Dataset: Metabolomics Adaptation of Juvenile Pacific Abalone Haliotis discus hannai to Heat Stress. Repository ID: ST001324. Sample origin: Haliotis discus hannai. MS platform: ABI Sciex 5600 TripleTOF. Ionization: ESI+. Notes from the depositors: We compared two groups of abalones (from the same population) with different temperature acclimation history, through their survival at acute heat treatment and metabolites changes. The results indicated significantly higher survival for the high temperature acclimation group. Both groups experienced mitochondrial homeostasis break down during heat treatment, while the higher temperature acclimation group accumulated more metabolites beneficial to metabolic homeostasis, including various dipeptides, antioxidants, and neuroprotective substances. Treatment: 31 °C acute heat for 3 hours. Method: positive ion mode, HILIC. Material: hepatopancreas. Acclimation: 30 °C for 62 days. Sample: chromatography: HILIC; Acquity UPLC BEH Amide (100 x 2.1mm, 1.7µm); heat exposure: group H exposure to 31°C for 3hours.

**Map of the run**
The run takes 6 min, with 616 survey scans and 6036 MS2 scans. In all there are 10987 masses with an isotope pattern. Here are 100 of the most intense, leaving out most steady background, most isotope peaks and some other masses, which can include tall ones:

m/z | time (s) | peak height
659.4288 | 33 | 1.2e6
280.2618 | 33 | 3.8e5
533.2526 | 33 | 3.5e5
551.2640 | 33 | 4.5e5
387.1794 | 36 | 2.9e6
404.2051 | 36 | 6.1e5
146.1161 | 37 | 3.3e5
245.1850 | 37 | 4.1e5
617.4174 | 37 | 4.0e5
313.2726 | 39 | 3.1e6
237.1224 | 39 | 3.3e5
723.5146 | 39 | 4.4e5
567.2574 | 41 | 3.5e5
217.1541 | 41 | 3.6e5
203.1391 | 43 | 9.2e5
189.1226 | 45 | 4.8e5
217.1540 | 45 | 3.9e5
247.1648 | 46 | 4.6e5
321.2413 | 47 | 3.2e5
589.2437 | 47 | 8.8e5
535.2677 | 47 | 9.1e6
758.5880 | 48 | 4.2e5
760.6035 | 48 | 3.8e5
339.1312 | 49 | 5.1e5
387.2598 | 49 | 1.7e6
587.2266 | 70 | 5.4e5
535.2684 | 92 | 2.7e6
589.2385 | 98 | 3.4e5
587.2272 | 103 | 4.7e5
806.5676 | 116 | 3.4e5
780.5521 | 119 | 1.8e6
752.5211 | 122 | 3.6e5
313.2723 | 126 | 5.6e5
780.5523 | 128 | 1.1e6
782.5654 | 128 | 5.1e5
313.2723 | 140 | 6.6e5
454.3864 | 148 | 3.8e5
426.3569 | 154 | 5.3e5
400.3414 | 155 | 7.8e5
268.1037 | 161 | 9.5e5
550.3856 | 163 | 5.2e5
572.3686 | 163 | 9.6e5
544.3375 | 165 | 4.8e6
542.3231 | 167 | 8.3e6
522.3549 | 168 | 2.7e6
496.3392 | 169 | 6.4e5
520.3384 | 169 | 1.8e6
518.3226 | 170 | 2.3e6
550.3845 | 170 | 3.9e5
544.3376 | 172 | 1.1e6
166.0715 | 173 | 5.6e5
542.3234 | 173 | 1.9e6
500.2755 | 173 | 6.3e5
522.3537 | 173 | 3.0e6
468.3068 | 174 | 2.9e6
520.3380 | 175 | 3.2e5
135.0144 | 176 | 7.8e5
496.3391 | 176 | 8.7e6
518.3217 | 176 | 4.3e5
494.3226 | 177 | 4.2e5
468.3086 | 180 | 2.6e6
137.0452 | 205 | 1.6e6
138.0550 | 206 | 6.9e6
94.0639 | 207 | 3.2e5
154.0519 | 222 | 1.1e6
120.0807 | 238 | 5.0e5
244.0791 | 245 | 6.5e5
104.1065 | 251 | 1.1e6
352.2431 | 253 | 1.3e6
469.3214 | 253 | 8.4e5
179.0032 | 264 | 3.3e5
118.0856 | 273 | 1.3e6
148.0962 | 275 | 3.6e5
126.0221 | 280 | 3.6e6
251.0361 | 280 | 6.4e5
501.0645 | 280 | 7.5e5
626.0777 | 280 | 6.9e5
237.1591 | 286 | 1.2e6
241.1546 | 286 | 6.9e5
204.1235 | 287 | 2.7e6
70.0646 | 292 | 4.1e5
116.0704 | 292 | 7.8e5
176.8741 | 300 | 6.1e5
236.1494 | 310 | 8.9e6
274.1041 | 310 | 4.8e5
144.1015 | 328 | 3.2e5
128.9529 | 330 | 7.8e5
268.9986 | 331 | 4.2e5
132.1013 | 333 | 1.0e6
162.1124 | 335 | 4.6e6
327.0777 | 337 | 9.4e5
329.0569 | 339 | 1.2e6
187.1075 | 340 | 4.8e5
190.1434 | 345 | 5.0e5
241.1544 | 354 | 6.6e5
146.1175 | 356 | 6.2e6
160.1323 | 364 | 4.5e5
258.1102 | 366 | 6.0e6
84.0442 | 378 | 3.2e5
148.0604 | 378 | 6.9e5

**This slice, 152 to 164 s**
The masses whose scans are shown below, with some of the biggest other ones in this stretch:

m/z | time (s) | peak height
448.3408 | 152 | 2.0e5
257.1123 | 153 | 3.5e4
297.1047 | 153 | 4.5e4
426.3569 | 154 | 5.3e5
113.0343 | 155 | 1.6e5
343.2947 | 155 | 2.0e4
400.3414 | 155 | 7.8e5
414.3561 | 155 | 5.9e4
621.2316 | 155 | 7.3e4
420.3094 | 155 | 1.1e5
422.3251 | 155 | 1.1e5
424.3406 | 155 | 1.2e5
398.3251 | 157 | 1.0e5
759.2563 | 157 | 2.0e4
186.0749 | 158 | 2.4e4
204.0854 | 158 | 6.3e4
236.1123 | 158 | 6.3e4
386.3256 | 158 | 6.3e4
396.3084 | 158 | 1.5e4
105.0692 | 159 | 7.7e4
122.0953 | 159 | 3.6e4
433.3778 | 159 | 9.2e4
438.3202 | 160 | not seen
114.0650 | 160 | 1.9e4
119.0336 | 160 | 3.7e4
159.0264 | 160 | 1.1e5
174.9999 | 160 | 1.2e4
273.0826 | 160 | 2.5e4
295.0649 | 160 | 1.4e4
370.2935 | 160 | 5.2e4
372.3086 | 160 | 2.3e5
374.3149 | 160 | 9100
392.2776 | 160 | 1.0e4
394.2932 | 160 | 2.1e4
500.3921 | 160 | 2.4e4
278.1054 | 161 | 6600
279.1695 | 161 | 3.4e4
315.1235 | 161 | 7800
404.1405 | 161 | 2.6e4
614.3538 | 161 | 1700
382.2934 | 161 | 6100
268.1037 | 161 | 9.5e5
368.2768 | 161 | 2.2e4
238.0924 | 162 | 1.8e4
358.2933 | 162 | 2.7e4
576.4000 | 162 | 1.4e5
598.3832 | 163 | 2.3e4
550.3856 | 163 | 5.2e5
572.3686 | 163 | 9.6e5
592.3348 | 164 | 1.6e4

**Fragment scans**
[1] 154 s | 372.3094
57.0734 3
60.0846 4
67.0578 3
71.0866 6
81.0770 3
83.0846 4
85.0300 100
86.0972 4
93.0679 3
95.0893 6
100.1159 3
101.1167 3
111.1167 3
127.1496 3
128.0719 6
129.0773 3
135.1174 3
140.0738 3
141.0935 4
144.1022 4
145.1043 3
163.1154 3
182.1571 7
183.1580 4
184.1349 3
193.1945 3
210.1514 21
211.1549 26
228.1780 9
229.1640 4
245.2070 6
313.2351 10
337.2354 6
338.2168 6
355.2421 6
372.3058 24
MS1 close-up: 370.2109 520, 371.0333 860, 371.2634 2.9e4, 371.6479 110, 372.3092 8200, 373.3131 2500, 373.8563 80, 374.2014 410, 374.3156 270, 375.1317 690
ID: Ion formula C21H42NO4+; adduct and structure open.
Peaks:
- m/z 182.1571 C11H20NO+
- m/z 144.1022 C7H14NO2+
- m/z 141.0935 C8H13O2+
- m/z 128.0719 C6H10NO2+
- m/z 86.0972 C5H12N+
- m/z 85.0300 C4H5O2+
- m/z 83.0846 C6H11+
- m/z 71.0866 C5H11+

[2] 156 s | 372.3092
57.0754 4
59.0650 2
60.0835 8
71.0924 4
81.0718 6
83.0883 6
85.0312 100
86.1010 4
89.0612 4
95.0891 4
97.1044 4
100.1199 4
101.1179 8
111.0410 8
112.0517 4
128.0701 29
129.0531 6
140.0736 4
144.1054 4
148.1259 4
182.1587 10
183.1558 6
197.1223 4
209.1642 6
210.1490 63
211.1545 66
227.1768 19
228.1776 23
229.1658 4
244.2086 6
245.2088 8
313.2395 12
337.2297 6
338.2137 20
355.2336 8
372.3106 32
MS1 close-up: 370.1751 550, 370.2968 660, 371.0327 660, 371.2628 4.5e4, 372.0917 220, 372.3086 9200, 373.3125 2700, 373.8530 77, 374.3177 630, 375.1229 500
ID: Ion formula C21H42NO4+; adduct and structure open. Some main peaks are unassigned, so the spectrum may be mixed.

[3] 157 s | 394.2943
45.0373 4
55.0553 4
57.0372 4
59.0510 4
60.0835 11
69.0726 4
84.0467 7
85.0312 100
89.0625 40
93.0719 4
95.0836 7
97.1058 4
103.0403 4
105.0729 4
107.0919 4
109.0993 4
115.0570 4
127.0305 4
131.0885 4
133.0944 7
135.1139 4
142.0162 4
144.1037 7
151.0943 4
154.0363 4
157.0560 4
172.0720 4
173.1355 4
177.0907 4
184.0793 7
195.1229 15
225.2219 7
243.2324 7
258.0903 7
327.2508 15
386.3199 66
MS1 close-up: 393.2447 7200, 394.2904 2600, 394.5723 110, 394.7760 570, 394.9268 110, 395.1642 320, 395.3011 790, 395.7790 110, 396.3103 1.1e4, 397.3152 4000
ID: Tentative composition C23H40NO4+. This scan alone may not settle the call. Some main peaks are unassigned, so the spectrum may be mixed.

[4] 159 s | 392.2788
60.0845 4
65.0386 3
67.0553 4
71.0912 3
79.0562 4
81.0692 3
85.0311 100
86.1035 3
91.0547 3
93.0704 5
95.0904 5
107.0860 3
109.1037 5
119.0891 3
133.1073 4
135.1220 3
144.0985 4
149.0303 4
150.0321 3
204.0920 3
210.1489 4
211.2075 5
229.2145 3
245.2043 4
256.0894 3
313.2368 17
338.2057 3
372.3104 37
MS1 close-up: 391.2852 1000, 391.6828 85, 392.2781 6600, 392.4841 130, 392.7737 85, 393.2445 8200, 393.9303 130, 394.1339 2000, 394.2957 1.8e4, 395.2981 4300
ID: Ion formula C21H39NNaO4+; adduct and structure open. This ion alone may not settle the call. Some main peaks are unassigned, so the spectrum may be mixed.

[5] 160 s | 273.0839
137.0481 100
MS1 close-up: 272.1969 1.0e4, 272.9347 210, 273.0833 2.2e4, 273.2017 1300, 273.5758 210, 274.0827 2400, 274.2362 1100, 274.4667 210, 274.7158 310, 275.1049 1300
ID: Ion formula C10H9N8O2+; adduct and structure open. Likely class: Imidazopyrimidines.

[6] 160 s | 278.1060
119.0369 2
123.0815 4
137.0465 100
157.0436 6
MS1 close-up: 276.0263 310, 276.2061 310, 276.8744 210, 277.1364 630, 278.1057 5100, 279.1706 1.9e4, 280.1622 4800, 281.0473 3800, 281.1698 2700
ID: Formula: undetermined. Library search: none.

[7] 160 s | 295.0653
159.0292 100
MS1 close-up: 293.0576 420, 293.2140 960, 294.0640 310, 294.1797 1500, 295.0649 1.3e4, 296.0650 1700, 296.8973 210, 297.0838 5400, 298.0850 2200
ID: Ion formula C10H8N8NaO2+; adduct and structure open. This ion alone may not settle the call.
Peaks:
- m/z 159.0292 C5H4N4NaO+

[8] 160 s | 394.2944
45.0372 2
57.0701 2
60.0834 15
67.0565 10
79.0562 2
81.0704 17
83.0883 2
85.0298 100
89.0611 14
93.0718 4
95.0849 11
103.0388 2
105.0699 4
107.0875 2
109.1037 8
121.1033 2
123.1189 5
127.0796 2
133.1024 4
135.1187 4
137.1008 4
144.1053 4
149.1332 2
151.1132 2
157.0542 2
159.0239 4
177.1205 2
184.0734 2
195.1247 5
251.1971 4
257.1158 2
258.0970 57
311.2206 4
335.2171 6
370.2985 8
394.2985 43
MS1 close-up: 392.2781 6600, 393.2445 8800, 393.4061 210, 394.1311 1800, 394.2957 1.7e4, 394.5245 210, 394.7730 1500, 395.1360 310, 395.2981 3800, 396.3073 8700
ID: Ion formula C23H40NO4+; adduct and structure open. Likely class: Fatty Acyls.
Peaks:
- m/z 394.2985 C23H40NO4+ (precursor)
- m/z 123.1189 C9H15+
- m/z 95.0849 C7H11+
- m/z 85.0298 C4H5O2+
- m/z 81.0704 C6H9+

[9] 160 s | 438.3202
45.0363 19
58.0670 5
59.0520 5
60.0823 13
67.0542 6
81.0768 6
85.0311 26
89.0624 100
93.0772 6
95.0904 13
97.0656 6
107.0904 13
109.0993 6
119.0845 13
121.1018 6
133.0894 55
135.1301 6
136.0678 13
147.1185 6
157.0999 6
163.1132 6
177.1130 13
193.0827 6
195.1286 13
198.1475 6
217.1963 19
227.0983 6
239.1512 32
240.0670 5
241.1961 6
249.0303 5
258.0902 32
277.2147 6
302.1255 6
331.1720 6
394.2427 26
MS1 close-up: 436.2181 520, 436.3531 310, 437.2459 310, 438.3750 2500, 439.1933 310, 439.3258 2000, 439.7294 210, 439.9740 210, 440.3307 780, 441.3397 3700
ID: Ion formula C25H44NO5+; adduct and structure open. This ion alone may not settle the call. Some main peaks are unassigned, so the spectrum may be mixed.

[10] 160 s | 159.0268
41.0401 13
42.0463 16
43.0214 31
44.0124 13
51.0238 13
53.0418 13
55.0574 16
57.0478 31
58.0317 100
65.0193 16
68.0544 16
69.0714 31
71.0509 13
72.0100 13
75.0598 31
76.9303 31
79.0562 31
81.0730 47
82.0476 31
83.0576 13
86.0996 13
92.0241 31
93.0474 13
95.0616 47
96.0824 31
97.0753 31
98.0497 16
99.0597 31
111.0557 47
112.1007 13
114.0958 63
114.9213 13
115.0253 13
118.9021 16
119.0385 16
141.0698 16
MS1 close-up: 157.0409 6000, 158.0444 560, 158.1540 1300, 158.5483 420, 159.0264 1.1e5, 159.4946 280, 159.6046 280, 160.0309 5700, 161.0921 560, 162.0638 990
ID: Formula: undetermined. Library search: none.

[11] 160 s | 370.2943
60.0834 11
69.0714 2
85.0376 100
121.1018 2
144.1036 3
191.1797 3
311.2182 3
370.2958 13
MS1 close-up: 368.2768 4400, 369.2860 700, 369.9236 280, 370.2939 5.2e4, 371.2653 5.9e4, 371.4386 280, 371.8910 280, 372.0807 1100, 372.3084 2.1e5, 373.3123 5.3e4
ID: Tentative composition C21H40NO4+.

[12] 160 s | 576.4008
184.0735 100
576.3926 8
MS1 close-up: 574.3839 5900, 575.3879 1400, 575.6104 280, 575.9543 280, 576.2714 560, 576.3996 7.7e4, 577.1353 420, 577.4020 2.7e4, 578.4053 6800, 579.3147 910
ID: Probably LPC 22:2 or its isomer PC O-22:2, C30H58NO7P, as [M+H]+.
Peaks:
- m/z 184.0735 C5H15NO4P+

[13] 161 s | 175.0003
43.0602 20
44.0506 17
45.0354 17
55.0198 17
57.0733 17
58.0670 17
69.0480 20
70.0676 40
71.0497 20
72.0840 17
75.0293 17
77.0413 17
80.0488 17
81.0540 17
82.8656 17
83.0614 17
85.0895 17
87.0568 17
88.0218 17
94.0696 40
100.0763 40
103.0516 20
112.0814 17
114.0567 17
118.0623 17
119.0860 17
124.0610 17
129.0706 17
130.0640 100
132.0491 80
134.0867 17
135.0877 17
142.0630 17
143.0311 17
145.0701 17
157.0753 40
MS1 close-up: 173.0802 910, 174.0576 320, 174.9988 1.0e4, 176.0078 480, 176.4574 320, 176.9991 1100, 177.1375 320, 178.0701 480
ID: Low-mass fragments fit 55.0198 C3H3O+. Formula: undetermined. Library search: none.

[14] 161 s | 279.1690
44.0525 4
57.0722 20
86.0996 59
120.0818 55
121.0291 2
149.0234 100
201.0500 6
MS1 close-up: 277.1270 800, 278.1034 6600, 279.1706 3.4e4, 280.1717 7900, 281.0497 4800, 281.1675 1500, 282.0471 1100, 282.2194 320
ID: Tentative composition C15H23N2O3+. This spectrum alone may not be enough to confirm it.
Peaks:
- m/z 149.0234 C8H5O3+
- m/z 120.0818 C8H10N+
Ranked candidates for C15H22N2O3 [M+H]+:
- H-Leu-Phe-OH, CC(C)CC(N)C(=O)NC(Cc1ccccc1)C(=O)O (0.38)
- not listed (0.62)

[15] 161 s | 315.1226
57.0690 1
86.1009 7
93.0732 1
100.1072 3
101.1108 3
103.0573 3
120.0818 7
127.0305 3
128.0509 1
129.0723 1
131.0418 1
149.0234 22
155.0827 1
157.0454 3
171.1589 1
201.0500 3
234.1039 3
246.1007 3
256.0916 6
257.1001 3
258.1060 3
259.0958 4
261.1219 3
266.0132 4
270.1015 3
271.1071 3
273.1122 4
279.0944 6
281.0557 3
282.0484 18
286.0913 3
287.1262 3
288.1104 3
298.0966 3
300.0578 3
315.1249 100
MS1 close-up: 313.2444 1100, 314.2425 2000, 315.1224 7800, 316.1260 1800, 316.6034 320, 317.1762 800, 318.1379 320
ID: Low-mass fragments fit 128.0509 C9H6N+, 120.0818 C8H10N+, 57.0690 C4H9+. Formula: undetermined. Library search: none.

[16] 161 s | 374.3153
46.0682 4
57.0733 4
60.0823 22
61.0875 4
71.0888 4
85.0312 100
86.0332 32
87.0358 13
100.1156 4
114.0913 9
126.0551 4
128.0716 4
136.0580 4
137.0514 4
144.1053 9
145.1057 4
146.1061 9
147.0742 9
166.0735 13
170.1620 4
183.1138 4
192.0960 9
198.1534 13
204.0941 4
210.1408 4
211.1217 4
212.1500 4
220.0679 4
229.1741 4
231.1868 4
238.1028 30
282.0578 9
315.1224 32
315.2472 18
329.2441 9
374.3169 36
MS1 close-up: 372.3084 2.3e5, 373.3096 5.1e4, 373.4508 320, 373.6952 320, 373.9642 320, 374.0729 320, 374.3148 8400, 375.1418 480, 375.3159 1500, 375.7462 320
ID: Tentative composition C21H42NO4+. The selected precursor is its M+2 isotope peak.

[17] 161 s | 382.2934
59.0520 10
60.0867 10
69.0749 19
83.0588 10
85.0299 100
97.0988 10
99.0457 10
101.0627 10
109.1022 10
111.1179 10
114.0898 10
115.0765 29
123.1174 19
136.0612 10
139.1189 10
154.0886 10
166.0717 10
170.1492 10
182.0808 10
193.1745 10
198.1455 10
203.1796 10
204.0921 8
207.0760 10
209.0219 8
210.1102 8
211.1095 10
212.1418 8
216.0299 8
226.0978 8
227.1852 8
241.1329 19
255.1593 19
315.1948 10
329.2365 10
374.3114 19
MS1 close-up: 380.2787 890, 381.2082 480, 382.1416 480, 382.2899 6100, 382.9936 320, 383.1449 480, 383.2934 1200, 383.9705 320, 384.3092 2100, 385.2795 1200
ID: Tentative composition C22H40NO4+.
Peaks:
- m/z 255.1593 C14H23O4+
- m/z 203.1796 C15H23+
- m/z 182.0808 C9H12NO3+
- m/z 154.0886 C8H12NO2+
- m/z 136.0612 C4H10NO4+
- m/z 123.1174 C9H15+
- m/z 115.0765 C6H11O2+
- m/z 111.1179 C8H15+
- m/z 109.1022 C8H13+
- m/z 99.0457 C5H7O2+
- m/z 85.0299 C4H5O2+

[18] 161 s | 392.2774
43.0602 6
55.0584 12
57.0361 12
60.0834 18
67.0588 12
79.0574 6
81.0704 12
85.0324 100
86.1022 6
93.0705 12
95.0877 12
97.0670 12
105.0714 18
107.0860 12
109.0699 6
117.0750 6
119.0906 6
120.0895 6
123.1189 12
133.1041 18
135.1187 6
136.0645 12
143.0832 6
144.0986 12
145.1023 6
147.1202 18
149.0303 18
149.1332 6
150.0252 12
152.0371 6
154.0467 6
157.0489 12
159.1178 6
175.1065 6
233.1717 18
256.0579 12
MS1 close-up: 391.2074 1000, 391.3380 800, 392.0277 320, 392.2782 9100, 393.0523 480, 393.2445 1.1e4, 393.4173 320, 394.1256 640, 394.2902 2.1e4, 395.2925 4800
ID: Ion formula C21H39NNaO4+; adduct and structure open. This ion alone may not settle the call. Some main peaks are unassigned, so the spectrum may be mixed.

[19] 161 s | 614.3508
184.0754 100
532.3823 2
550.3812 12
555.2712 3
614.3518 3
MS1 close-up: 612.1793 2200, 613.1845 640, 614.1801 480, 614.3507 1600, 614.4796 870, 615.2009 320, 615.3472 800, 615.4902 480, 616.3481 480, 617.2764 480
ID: Comes out with scan 12, and together they fit one molecule, C30H58NO7P, as [M+H]+ there and [M+K]+ here. Tentatively the lipid LPC 22:2 or its isomer PC O-22:2 (C30H58NO7P, [M+K]+). This ion alone may not settle the call.

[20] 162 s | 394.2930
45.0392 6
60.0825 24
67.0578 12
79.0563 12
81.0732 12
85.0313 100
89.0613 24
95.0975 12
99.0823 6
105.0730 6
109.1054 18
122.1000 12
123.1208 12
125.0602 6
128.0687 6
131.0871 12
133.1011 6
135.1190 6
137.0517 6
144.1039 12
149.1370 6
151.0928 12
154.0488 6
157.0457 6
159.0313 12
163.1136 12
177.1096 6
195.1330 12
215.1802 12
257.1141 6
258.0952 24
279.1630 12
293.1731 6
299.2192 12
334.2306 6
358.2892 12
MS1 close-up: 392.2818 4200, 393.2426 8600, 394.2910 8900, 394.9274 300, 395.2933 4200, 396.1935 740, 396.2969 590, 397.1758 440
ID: Tentative composition C23H40NO4+.

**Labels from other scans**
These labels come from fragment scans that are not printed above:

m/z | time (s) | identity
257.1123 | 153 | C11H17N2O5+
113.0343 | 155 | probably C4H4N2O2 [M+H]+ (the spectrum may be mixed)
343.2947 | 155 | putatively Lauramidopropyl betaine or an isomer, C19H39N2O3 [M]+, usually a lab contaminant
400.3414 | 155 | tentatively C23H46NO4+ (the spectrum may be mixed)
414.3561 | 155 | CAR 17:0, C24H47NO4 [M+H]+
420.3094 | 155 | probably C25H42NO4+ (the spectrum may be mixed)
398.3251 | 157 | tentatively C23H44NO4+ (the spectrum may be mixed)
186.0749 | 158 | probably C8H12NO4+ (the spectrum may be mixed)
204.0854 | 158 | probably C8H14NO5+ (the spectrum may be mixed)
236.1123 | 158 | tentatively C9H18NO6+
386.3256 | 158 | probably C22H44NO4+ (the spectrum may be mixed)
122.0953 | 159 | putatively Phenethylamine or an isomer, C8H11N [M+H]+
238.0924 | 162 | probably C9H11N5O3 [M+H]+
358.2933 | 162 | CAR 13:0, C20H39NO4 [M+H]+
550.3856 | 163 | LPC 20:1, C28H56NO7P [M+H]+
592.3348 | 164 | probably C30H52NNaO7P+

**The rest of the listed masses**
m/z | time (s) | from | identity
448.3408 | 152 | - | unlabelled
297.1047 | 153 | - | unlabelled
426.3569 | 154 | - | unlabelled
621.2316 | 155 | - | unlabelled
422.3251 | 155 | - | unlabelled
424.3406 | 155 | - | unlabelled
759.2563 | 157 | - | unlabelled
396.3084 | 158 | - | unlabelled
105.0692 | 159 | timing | probably [M+H-NH3]+ of the molecule that gives 122.0953 (putatively Phenethylamine or an isomer)
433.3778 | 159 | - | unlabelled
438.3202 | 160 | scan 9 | probably C25H44NO5+ (the spectrum may be mixed) (not in the survey scan, so doubtful)
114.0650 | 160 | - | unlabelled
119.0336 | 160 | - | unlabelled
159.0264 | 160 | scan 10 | unlabelled
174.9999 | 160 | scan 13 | unlabelled
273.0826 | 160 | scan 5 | C10H9N8O2+
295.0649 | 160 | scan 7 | probably C10H8N8NaO2+
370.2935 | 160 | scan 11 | tentatively C21H40NO4+
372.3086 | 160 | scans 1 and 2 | C21H42NO4+
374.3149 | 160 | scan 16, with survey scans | probably an isotope peak of 372.3086
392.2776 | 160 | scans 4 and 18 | probably C21H39NNaO4+ (the spectrum may be mixed)
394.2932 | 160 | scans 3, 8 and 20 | tentatively C23H40NO4+ (the spectrum may be mixed)
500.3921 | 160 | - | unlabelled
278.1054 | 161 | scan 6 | unlabelled
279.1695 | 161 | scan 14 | tentatively C15H23N2O3+
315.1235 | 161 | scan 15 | unlabelled
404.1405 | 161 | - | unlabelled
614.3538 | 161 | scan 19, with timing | probably [M+K]+ of the molecule that gives 576.4000 (likely LPC 22:2 or its isomer PC O-22:2)
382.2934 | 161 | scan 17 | tentatively C22H40NO4+
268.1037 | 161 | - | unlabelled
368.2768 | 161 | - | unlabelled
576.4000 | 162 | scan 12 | likely LPC 22:2 or its isomer PC O-22:2, C30H58NO7P [M+H]+
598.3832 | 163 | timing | probably [M+Na]+ of the molecule that gives 576.4000 (likely LPC 22:2 or its isomer PC O-22:2)
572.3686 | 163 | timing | probably [M+Na]+ of the molecule that gives 550.3856 (LPC 20:1)

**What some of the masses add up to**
- At 159 s, 2 masses probably come from one molecule, putatively Phenethylamine or an isomer (C8H11N): 122.0953 [M+H]+ and 105.0692 [M+H-NH3]+.
- At 162 s, 3 masses probably come from one molecule, likely LPC 22:2 or its isomer PC O-22:2 (C30H58NO7P): 576.4000 [M+H]+, 598.3832 [M+Na]+ and 614.3538 [M+K]+.
- At 163 s, 2 masses probably come from one molecule, LPC 20:1 (C28H56NO7P): 550.3856 [M+H]+ and 572.3686 [M+Na]+.